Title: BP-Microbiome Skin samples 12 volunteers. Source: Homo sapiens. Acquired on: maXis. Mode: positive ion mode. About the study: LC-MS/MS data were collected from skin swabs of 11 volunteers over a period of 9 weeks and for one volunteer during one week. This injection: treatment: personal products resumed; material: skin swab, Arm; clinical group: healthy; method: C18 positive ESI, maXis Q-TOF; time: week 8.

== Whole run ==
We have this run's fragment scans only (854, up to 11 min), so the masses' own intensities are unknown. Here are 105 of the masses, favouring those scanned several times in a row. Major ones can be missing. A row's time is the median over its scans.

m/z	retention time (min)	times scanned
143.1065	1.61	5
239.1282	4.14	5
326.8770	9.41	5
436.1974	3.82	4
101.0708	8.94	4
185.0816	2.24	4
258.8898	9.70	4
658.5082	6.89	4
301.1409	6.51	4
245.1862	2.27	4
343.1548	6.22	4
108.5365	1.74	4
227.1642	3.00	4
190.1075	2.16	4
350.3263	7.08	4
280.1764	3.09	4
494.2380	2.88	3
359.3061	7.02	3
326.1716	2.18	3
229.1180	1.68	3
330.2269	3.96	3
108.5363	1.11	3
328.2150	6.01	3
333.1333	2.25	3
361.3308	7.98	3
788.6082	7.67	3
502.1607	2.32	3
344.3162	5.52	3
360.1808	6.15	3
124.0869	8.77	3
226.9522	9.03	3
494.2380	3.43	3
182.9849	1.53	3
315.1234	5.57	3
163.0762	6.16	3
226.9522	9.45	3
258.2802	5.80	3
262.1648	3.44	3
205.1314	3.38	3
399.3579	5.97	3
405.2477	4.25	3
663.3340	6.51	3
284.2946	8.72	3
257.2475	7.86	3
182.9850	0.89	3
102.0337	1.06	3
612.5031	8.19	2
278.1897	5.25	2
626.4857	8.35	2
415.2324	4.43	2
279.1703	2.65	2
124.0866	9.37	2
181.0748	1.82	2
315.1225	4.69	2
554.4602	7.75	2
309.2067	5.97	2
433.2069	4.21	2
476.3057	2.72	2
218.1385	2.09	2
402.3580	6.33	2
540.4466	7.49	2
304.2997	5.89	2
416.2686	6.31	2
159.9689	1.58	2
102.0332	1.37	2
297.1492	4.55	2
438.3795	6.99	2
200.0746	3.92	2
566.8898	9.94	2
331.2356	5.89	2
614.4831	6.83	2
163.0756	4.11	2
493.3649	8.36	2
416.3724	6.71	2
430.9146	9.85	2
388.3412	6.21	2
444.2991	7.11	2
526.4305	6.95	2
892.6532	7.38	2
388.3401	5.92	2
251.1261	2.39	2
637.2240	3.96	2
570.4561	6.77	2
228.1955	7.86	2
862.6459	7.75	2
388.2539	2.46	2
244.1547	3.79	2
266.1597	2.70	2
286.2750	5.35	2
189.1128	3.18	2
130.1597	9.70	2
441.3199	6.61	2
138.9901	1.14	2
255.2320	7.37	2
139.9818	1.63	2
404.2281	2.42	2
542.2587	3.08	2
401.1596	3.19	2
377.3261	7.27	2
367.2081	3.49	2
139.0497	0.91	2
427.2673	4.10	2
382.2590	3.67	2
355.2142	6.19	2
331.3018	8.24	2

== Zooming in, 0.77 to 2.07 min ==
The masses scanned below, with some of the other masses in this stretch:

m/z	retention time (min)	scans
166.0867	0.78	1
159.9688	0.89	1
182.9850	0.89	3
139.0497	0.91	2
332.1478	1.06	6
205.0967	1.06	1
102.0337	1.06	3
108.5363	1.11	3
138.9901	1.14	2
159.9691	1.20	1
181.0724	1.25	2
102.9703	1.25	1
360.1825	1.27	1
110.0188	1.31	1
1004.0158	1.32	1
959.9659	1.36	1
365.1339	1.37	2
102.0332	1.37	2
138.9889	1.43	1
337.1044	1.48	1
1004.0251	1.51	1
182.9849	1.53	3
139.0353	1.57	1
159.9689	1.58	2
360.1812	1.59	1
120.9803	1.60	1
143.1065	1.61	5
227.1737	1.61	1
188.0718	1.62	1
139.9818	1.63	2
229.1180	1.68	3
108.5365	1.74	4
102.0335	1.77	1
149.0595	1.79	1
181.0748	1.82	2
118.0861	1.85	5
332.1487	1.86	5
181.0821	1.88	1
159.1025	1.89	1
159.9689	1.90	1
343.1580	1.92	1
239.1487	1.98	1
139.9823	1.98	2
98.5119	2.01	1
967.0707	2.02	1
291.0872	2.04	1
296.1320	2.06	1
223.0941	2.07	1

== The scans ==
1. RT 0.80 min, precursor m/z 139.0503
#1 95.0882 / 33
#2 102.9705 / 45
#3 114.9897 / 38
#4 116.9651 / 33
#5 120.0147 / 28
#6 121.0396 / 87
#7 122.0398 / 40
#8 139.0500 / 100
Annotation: Likely formula C6H6N2O2 ([M+H]+, ion C6H7N2O2+). Some main peaks are unassigned, so the spectrum may be mixed.

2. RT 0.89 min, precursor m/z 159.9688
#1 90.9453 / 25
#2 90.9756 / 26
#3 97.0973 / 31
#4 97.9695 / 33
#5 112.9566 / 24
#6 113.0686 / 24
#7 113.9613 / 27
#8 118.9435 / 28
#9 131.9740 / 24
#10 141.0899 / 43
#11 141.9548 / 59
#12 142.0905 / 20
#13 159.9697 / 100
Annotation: Tentative composition C4H2NO4S+. This scan alone may not settle the call.

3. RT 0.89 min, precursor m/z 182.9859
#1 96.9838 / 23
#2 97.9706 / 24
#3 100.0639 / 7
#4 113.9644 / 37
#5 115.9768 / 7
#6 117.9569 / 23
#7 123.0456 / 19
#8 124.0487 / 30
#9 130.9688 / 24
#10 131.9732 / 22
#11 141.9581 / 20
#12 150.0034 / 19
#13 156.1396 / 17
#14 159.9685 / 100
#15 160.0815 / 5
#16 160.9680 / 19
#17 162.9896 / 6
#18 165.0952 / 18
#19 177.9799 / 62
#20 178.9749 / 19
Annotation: Likely inorganic or metal-containing ion. This scan alone may not settle the call.

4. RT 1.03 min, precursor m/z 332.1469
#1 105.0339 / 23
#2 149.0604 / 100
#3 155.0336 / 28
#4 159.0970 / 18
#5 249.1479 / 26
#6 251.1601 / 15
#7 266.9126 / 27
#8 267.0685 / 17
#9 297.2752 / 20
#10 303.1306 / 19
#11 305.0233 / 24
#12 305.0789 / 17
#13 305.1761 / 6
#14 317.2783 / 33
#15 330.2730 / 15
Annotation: Ion formula C18H22NO5+; adduct and structure open. This scan alone may not settle the call.

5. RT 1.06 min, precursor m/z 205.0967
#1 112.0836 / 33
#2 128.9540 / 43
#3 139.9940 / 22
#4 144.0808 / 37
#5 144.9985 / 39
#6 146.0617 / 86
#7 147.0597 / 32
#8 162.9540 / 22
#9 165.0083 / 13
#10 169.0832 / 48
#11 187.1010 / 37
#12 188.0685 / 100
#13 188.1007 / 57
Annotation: Tentative composition C11H13N2O2+. Some main peaks are unassigned, so the spectrum may be mixed.

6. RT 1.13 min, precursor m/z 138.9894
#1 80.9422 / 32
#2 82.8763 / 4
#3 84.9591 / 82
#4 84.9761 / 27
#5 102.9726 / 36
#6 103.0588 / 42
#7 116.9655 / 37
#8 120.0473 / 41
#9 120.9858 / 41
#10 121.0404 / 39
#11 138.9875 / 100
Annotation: Likely inorganic or metal-containing ion. This scan alone may not settle the call.

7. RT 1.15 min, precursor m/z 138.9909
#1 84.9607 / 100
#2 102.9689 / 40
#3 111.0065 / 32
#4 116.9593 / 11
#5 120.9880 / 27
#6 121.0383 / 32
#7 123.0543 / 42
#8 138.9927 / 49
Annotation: Likely calcium adduct ion: CaCH7O5+. This scan alone may not settle the call.

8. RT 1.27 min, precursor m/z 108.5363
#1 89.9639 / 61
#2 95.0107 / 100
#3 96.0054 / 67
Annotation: Likely inorganic or metal-containing ion. This scan alone may not settle the call.

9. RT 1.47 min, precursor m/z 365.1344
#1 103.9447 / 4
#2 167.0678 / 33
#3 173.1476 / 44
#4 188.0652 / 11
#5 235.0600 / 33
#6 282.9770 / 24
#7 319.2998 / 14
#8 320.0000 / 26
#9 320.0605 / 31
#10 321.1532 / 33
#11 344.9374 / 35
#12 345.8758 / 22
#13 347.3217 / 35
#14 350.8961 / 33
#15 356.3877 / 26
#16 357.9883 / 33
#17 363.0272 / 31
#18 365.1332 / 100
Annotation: Tentative composition C20H22NaO5+. Another ion of the same compound would help confirm this. Some main peaks are unassigned, so the spectrum may be mixed.

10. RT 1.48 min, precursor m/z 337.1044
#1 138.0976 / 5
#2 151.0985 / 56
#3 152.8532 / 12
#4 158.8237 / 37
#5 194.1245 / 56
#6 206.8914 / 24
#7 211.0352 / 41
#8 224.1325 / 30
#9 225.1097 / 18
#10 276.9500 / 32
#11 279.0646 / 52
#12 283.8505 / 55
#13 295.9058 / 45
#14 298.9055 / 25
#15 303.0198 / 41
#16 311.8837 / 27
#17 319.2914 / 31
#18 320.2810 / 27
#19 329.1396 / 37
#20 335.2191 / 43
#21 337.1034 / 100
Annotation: Tentative composition C18H18NaO5+. Another ion of the same compound would help confirm this. Some main peaks are unassigned, so the spectrum may be mixed.

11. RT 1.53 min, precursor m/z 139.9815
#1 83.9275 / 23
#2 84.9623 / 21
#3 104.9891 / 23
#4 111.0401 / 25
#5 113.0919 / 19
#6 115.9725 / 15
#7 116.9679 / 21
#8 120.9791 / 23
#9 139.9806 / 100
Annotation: Likely inorganic or metal-containing ion. This scan alone may not settle the call.

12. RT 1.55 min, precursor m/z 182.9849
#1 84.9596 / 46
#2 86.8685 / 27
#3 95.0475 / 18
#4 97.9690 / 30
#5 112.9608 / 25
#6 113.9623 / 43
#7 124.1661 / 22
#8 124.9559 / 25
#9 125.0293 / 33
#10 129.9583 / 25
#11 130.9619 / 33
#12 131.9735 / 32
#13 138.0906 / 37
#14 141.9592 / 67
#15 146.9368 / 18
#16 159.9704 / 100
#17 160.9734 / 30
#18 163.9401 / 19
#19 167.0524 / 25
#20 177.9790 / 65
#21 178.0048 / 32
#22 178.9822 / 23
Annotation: Likely inorganic or metal-containing ion. This scan alone may not settle the call.

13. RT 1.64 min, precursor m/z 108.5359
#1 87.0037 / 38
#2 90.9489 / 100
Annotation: Likely inorganic or metal-containing ion. This scan alone may not settle the call.

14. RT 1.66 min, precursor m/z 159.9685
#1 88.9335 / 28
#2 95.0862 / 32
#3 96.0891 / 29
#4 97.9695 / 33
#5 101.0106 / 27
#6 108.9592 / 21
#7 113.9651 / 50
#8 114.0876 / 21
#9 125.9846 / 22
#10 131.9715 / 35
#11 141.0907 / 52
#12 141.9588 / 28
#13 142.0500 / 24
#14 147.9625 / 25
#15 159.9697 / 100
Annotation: Tentative composition C4H2NO4S+. This scan alone may not settle the call.

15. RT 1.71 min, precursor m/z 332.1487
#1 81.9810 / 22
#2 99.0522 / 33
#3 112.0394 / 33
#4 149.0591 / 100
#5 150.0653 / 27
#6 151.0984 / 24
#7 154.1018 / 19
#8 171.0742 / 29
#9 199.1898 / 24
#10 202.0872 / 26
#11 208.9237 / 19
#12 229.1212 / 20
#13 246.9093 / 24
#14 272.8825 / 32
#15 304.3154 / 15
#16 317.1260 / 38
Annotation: Ion formula C18H22NO5+; adduct and structure open. This scan alone may not settle the call.

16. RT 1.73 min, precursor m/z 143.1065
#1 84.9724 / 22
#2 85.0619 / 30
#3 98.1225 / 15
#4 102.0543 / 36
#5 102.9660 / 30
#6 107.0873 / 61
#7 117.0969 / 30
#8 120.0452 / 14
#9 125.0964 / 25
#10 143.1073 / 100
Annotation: Tentative composition C8H15O2+.

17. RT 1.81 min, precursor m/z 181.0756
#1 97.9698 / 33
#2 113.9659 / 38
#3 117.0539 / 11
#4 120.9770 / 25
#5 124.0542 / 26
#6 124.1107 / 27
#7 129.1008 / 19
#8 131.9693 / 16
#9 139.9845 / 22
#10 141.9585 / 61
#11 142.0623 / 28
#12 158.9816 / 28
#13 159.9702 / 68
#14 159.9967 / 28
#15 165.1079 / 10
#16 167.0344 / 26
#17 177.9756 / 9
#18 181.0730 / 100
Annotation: Likely inorganic or metal-containing ion. This scan alone may not settle the call.

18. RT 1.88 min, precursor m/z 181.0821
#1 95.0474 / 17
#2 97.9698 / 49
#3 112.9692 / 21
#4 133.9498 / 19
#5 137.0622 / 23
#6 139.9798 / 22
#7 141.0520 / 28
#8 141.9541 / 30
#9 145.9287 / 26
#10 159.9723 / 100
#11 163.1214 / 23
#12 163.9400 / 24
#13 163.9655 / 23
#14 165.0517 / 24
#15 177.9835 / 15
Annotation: Likely inorganic or metal-containing ion. This scan alone may not settle the call.

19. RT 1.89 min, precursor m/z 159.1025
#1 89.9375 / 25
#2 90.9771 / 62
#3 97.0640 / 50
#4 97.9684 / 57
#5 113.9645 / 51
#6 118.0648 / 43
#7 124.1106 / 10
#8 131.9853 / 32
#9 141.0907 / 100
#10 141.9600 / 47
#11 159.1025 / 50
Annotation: Ion formula C8H15O3+; adduct and structure open. This scan alone may not settle the call. Some main peaks are unassigned, so the spectrum may be mixed.

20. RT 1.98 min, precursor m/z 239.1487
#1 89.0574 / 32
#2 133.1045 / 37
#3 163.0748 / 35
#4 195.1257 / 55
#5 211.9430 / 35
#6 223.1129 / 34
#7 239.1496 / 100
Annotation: Tentative composition C10H23O6+. This scan alone may not settle the call. Some main peaks are unassigned, so the spectrum may be mixed.

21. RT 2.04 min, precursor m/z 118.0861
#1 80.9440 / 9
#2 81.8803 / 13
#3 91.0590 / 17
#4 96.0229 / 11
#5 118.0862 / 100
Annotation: Tentative composition C5H12NO2+.

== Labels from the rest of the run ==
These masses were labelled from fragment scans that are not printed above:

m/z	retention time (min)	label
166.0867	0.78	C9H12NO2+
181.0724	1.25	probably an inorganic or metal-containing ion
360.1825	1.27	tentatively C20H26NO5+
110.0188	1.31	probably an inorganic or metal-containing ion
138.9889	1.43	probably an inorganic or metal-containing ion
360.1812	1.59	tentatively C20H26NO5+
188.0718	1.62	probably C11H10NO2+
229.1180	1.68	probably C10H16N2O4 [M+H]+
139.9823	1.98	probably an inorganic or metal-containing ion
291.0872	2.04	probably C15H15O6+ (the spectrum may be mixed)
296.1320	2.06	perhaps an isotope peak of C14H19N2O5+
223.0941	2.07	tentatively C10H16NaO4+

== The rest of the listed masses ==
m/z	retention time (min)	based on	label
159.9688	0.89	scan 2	tentatively C4H2NO4S+
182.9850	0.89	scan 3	probably an inorganic or metal-containing ion
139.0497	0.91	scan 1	probably C6H6N2O2 [M+H]+ (the spectrum may be mixed)
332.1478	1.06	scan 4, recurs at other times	probably C18H22NO5+ (perhaps background, or a peak's tail)
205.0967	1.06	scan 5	tentatively C11H13N2O2+ (the spectrum may be mixed)
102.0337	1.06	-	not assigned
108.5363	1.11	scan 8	probably an inorganic or metal-containing ion
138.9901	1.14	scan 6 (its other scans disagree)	probably an inorganic or metal-containing ion
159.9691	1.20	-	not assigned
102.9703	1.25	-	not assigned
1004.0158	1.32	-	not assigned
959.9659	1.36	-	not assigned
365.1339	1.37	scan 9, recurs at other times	tentatively C20H22NaO5+ (the spectrum may be mixed) (perhaps background, or a peak's tail)
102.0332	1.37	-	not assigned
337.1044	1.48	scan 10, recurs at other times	tentatively C18H18NaO5+ (the spectrum may be mixed) (perhaps background, or a peak's tail)
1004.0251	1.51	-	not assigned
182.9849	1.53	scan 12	probably an inorganic or metal-containing ion
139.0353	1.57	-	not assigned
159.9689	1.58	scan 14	tentatively C4H2NO4S+
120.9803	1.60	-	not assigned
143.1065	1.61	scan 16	tentatively C8H15O2+
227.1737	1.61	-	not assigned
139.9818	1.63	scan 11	probably an inorganic or metal-containing ion
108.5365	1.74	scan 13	probably an inorganic or metal-containing ion
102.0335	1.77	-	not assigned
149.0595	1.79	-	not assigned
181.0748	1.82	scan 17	probably an inorganic or metal-containing ion
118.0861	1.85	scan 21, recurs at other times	tentatively C5H12NO2+ (perhaps background, or a peak's tail)
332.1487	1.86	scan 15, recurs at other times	probably C18H22NO5+ (perhaps background, or a peak's tail)
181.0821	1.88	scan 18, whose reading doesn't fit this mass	not assigned
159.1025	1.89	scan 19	probably C8H15O3+ (the spectrum may be mixed)
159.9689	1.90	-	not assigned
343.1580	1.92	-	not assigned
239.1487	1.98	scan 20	tentatively C10H23O6+ (the spectrum may be mixed)
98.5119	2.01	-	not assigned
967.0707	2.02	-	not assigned